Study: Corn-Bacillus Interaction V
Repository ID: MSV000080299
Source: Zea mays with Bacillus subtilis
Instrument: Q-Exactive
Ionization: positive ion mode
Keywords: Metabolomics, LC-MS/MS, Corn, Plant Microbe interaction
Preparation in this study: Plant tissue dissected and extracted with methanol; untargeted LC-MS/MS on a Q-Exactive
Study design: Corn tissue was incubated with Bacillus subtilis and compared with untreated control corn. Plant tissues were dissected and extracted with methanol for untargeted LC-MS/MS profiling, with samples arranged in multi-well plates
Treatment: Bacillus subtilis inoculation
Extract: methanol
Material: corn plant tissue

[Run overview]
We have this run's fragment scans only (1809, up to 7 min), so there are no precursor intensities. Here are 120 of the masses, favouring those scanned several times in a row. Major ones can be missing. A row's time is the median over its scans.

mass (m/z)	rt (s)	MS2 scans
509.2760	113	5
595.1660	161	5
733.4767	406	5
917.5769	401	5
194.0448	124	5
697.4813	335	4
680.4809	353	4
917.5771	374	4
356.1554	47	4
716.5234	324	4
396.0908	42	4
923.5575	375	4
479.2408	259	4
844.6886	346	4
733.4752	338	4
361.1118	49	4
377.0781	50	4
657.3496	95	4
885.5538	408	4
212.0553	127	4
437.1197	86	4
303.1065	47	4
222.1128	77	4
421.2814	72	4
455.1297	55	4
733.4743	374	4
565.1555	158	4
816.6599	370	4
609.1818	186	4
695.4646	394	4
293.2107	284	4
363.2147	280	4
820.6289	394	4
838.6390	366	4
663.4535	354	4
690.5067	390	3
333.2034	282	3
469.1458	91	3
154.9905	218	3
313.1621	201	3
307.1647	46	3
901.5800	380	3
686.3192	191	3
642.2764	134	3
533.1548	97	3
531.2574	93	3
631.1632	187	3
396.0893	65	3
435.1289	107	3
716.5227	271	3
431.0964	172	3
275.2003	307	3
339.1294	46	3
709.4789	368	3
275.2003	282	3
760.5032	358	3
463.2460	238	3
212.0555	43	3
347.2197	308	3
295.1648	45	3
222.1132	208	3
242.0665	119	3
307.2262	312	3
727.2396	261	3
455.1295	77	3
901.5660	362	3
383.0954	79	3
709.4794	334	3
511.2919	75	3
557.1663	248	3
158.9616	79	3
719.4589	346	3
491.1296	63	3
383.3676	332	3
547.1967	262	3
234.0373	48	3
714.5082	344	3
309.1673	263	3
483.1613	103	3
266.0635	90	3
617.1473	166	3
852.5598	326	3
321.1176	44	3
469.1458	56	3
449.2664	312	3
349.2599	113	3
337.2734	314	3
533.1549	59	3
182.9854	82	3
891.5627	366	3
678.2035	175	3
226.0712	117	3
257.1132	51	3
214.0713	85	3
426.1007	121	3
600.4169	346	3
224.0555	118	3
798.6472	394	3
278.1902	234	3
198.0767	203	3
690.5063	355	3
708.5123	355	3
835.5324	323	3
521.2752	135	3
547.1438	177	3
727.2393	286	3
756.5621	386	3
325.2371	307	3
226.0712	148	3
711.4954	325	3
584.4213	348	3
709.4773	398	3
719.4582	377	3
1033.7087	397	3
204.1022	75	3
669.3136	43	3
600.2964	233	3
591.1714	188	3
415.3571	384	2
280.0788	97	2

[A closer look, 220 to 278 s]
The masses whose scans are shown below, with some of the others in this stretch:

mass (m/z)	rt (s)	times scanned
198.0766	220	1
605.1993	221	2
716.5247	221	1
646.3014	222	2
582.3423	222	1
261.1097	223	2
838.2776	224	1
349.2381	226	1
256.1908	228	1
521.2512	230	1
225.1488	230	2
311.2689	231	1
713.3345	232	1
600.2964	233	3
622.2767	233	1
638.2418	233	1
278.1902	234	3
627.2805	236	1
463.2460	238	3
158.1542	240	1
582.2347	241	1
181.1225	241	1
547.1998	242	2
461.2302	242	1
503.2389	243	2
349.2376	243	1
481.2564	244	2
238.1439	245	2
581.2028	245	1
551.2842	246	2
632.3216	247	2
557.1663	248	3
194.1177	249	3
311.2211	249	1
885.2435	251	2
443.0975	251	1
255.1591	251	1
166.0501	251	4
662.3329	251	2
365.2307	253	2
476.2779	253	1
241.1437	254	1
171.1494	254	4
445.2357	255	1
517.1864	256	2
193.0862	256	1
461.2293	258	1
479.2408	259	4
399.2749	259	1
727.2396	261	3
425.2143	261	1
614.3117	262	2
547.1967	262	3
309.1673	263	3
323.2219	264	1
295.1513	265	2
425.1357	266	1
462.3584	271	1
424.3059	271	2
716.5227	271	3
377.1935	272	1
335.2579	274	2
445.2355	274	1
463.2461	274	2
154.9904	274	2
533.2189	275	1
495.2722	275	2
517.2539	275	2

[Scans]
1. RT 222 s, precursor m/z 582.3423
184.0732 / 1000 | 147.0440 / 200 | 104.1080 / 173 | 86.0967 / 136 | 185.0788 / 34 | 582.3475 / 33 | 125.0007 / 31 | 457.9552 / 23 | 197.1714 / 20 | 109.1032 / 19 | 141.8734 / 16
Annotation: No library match. Formula candidates: C32H49NNaO7+ 0.08. Low-mass fragments fit 86.0967 C5H12N+.

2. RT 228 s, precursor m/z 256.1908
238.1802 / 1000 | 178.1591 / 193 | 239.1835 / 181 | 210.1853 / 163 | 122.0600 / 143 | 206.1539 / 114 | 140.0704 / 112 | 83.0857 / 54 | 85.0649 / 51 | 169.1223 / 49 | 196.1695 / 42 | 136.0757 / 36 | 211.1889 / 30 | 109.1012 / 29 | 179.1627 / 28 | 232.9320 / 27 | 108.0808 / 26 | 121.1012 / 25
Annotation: Likely formula C14H25NO3 ([M+H]+, ion C14H26NO3+).

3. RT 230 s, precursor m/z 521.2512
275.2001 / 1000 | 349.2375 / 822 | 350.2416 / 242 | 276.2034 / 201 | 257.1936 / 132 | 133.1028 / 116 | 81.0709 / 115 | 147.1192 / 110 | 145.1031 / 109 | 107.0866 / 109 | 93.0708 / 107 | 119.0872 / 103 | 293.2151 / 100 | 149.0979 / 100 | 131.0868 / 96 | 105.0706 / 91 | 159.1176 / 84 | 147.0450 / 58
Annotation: Likely formula C24H41O10P ([M+H]+, ion C24H42O10P+). A better scan would help confirm this.

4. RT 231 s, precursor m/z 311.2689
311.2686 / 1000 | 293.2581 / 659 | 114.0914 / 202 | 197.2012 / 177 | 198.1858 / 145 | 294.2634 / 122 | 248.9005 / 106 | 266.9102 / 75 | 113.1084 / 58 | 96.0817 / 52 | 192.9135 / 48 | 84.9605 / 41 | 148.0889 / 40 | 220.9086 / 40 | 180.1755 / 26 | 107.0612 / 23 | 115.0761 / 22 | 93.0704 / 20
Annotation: The ion is C18H35N2O2+.
Chance of each structure for C18H34N2O2 [M+H]+:
1,8-diazacycloicosane-2,9-dione, O=C1CCCCCCCCCCCNC(=O)CCCCCN1 0.43
something else 0.57

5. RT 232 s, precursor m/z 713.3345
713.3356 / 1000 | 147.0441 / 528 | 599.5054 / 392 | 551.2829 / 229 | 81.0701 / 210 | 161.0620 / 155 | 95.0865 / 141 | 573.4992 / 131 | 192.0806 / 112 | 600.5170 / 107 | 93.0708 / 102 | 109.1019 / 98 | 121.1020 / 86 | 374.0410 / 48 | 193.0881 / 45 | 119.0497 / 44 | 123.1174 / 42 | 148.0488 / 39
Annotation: Ion formula probably C33H54NaO15+. Another ion of the same compound would help confirm this.

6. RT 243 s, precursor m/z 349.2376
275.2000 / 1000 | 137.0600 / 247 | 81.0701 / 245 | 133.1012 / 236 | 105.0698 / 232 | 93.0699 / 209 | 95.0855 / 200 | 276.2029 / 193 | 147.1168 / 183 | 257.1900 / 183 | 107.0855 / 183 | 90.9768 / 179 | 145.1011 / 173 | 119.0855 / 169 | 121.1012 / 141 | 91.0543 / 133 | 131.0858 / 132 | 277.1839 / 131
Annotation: The ion is C21H33O4+.
Chance of each structure for C21H34O5 [M+H-H2O]+:
CCC=CCC1C(=O)C=CC1CCCCCCCC(=O)OCC(O)CO 0.38
something else 0.62

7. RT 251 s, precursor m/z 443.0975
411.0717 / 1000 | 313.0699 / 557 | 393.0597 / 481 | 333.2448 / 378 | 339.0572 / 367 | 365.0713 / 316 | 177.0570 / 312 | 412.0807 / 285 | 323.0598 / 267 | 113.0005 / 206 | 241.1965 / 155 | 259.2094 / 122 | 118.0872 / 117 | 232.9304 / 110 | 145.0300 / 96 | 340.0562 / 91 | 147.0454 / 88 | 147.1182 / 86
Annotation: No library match. Formula candidates: C20H19ClF3N2O4+ 0.23; C19H19F3N2O5P+ 0.18. Losses from the precursor: CH4O to 411.0717. Low-mass fragments fit 118.0872 C5H12NO2+.

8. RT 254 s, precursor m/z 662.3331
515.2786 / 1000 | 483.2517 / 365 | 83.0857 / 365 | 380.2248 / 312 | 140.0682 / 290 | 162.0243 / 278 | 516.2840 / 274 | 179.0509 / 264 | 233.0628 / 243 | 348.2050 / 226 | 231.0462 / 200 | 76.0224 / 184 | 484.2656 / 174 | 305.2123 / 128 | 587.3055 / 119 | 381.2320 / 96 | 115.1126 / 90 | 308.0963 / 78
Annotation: Ion formula probably C30H52N3O11S+. A better scan would help confirm this.

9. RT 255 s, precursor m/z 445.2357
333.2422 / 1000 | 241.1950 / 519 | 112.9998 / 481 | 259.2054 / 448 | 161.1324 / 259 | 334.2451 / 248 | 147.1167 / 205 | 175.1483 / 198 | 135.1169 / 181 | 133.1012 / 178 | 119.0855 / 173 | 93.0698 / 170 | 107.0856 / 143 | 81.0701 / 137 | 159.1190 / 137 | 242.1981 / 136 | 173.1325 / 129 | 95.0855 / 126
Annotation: Likely formula C22H37O7P ([M+H]+, ion C22H38O7P+).
Chance of each structure for C22H37O7P [M+H]+:
CCC=CCC=CCC=CCC=CCCCCC(=O)OCC(O)COP(=O)(O)OC (in silico) 0.08
CCC=CCC=CCC=CCC=CCCCCC(=O)OC(CO)COP(=O)(O)OC (in silico) 0.03
something else 0.89

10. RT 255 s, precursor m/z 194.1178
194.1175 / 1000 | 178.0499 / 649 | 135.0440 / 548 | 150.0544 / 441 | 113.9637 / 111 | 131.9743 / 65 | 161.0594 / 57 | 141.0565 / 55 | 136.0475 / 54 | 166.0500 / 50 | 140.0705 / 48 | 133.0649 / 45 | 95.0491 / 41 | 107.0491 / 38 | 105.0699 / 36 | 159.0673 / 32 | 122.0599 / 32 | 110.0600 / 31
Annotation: The ion is C11H16NO2+.

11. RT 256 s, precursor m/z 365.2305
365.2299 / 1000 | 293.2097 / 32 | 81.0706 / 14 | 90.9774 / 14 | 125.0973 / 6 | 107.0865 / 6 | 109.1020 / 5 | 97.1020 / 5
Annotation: Ion formula probably C19H34NaO5+. Another ion of the same compound would help confirm this.

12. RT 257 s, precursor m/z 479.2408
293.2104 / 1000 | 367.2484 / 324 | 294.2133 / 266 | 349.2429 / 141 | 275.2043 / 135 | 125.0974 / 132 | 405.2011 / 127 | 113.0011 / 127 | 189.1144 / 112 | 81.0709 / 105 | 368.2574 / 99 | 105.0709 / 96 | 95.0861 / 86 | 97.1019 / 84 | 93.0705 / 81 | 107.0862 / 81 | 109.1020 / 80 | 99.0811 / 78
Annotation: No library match. Formula: undetermined. Low-mass fragments fit 107.0862 C8H11+, 97.1019 C7H13+, 95.0861 C7H11+, 93.0705 C7H9+, 81.0709 C6H9+.

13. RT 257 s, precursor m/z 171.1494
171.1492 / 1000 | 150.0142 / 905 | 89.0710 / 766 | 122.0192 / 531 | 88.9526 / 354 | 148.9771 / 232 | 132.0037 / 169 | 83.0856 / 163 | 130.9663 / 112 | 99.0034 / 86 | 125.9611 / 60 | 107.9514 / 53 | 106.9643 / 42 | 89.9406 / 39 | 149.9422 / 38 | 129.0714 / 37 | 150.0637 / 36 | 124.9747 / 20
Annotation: Ion formula probably C9H19N2O+. The call may need more than this one scan. Much of the strong signal is not assigned to this ion.

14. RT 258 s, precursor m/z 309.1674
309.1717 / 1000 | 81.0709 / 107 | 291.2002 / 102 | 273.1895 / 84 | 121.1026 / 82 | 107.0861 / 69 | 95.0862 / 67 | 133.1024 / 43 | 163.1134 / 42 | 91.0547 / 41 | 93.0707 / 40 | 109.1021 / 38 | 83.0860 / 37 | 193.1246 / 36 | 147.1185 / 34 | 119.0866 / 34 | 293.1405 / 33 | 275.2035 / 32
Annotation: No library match. Formula: undetermined. Losses from the precursor: HCl to 273.1895. Low-mass fragments fit 109.1021 C8H13+, 107.0861 C8H11+, 95.0862 C7H11+, 93.0707 C7H9+, 91.0547 C7H7+.

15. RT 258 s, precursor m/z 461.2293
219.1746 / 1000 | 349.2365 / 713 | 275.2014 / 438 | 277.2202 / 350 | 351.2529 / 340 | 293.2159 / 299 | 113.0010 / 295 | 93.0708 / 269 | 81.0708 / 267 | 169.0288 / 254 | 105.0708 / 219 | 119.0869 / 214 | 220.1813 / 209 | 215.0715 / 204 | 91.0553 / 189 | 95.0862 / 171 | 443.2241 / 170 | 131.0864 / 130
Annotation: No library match. Formula: undetermined. Low-mass fragments fit 131.0864 C10H11+, 105.0708 C8H9+, 95.0862 C7H11+, 93.0708 C7H9+, 81.0708 C6H9+.

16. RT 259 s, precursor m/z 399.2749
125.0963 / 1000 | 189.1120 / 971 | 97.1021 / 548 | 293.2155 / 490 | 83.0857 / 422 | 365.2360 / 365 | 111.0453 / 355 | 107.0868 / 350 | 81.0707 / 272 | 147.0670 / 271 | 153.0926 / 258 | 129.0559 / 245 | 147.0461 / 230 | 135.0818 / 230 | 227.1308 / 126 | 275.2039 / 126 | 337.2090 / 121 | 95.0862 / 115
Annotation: Ion formula probably C22H39O6+. Another ion of the same compound would help confirm this.

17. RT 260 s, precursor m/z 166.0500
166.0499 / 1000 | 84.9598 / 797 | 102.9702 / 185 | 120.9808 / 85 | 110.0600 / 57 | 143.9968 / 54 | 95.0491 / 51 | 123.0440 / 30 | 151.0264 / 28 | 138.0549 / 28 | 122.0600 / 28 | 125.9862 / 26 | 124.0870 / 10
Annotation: Probably not a sample metabolite as such: calcium adduct ion, CaC2H12N3O3+.

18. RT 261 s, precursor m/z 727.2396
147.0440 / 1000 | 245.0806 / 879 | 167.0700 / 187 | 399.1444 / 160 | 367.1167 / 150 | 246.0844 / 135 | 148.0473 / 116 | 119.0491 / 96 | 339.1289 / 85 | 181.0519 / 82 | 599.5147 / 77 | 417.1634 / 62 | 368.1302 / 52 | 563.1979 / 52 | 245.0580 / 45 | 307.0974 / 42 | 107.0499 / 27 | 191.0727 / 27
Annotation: Likely formula C40H38O13 ([M+H]+, ion C40H39O13+).
Chance of each structure for C40H38O13 [M+H]+:
COc1cc(C2OC(c3cc(OC)c(O)c(OC)c3)C(COC(=O)C=Cc3ccc(O)cc3)C2COC(=O)C=Cc2ccc(O)cc2)cc(C=O)c1O 0.10
something else 0.90

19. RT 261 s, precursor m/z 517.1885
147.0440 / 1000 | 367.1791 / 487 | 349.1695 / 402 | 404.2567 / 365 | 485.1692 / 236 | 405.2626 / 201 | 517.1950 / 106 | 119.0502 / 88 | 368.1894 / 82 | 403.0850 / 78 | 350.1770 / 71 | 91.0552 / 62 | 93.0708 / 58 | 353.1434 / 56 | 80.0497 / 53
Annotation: Ion formula probably C30H29O8+. A better scan would help confirm this. Much of the strong signal is not assigned to this ion.

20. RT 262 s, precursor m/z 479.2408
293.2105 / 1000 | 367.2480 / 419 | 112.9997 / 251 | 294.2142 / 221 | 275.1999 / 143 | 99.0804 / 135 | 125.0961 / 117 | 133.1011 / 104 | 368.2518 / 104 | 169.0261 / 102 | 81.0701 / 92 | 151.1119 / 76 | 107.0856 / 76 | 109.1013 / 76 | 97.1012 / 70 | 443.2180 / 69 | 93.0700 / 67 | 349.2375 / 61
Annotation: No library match. Formula: undetermined. Low-mass fragments fit 151.1119 C10H15O+, 133.1011 C10H13+, 109.1013 C8H13+, 107.0856 C8H11+, 81.0701 C6H9+.

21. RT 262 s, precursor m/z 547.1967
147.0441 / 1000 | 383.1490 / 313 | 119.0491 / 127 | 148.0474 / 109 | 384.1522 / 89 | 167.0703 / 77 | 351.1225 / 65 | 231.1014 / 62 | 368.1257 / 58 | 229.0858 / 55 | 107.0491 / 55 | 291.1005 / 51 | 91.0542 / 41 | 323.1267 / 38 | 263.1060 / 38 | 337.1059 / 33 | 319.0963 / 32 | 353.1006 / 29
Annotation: Likely formula C31H30O9 ([M+H]+, ion C31H31O9+).

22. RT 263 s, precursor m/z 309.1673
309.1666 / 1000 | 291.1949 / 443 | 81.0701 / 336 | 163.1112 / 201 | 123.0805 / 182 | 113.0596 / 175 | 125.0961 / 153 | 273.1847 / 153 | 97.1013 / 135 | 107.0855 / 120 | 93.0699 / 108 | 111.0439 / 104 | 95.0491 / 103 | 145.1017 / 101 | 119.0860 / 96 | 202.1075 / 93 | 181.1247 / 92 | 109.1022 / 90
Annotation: Likely formula C15H26O5 ([M+Na]+, ion C15H26NaO5+). A better scan would help confirm this.

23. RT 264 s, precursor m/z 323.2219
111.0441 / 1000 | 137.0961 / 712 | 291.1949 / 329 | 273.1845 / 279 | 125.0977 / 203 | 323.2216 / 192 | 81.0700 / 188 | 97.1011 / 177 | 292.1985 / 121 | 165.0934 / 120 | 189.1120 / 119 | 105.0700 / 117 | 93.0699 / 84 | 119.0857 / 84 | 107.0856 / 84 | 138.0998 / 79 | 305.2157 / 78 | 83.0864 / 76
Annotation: A weak lead: FA 18:4;O2 methyl ester, C19H30O4, [M+H]+.

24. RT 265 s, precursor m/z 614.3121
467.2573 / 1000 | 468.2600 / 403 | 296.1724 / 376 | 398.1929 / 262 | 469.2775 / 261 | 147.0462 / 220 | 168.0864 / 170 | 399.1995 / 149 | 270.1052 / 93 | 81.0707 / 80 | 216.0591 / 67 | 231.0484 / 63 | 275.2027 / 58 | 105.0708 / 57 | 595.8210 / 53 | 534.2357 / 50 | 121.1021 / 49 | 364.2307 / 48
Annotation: Ion formula probably C29H48N3O9S+. Another ion of the same compound would help confirm this.

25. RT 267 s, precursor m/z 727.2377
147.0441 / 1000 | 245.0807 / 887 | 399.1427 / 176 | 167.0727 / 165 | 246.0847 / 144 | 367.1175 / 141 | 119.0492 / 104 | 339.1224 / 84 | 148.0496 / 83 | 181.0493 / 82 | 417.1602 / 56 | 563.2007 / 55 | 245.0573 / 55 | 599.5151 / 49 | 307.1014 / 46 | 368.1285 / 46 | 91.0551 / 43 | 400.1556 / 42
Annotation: Likely formula C40H38O13 ([M+H]+, ion C40H39O13+).
Chance of each structure for C40H38O13 [M+H]+:
COc1cc(C2OC(c3cc(OC)c(O)c(OC)c3)C(COC(=O)C=Cc3ccc(O)cc3)C2COC(=O)C=Cc2ccc(O)cc2)cc(C=O)c1O 0.10
something else 0.90

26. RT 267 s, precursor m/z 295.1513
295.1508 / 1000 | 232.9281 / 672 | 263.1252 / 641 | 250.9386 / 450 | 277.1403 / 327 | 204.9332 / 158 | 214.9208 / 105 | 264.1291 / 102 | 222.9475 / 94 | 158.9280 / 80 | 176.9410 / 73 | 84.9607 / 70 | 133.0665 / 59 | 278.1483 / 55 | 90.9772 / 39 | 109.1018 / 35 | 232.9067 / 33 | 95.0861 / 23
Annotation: Likely formula C14H24O5 ([M+Na]+, ion C14H24NaO5+).

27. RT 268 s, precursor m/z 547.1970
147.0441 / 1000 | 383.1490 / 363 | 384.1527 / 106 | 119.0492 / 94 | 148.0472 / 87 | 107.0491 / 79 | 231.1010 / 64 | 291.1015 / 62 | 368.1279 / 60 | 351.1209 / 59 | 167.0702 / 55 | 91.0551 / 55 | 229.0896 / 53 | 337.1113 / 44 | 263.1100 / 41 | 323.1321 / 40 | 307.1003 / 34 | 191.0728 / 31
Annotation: Likely formula C31H30O9 ([M+H]+, ion C31H31O9+).

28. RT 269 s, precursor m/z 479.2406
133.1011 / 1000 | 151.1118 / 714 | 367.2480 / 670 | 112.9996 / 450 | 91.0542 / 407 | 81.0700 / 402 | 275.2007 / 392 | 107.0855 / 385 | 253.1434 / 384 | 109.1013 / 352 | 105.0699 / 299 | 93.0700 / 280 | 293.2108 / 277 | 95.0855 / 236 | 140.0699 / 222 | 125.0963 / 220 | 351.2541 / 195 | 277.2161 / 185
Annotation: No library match. Formula candidates: C22H40O9P+ 0.64. If right, neutral C22H39O9P, [M+H]+. Low-mass fragments fit 133.1011 C10H13+, 109.1013 C8H13+, 107.0855 C8H11+, 91.0542 C7H7+, 81.0700 C6H9+.

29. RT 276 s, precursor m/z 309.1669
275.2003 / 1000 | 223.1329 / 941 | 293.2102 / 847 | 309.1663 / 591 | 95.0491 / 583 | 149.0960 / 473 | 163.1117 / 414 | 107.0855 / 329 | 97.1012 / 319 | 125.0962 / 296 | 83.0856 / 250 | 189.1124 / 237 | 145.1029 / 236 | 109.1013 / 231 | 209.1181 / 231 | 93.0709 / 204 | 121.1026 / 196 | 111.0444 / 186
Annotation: Likely formula C15H26O5 ([M+Na]+, ion C15H26NaO5+). A better scan would help confirm this.

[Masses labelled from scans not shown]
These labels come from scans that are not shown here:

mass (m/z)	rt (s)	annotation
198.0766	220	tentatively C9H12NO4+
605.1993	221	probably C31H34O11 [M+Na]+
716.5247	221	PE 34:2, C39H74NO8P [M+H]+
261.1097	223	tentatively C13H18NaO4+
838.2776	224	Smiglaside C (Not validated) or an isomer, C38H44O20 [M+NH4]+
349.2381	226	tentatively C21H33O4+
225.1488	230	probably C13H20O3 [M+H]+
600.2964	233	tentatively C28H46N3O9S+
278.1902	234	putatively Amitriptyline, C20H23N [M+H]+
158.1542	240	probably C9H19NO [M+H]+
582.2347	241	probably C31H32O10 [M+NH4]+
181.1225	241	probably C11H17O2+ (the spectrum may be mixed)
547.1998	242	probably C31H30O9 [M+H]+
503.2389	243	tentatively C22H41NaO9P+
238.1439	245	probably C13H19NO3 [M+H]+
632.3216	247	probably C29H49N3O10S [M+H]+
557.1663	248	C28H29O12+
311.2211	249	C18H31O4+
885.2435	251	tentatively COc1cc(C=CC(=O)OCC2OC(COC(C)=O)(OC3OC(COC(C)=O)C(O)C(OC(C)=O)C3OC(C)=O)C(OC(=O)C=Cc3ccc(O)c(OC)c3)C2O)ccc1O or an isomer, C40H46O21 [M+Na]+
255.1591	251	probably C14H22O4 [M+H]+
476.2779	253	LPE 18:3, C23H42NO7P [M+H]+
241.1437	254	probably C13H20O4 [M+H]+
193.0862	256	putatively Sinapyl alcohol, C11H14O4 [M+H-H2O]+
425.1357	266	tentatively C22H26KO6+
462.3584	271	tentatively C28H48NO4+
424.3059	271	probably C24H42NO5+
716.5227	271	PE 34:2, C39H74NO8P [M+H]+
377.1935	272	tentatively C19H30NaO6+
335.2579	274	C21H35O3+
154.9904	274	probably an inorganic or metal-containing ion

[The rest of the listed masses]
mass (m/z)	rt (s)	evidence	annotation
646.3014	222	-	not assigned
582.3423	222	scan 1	not assigned
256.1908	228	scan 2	probably C14H25NO3 [M+H]+
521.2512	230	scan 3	probably C24H41O10P [M+H]+
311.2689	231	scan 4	C18H35N2O2+
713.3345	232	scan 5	tentatively C33H54NaO15+
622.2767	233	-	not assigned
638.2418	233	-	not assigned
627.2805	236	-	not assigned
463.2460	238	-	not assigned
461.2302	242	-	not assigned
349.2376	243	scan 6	C21H33O4+
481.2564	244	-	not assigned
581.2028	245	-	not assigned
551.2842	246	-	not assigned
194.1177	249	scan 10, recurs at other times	C11H16NO2+ (perhaps background, or a peak's tail)
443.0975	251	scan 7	not assigned
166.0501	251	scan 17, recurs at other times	probably a calcium adduct ion (perhaps background, or a peak's tail)
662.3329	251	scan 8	tentatively C30H52N3O11S+
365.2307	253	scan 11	tentatively C19H34NaO5+
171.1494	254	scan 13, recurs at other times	tentatively C9H19N2O+ (the spectrum may be mixed) (perhaps background, or a peak's tail)
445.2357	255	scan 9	probably C22H37O7P [M+H]+
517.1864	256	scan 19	tentatively C30H29O8+ (the spectrum may be mixed)
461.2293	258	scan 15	not assigned
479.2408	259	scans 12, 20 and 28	not assigned
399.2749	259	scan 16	tentatively C22H39O6+
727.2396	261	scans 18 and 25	probably C40H38O13 [M+H]+
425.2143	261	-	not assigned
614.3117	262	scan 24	tentatively C29H48N3O9S+
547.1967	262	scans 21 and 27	probably C31H30O9 [M+H]+
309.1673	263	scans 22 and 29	probably C15H26O5 [M+Na]+
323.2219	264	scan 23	tentatively FA 18:4;O2 methyl ester, C19H30O4 [M+H]+
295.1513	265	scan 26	probably C14H24O5 [M+Na]+
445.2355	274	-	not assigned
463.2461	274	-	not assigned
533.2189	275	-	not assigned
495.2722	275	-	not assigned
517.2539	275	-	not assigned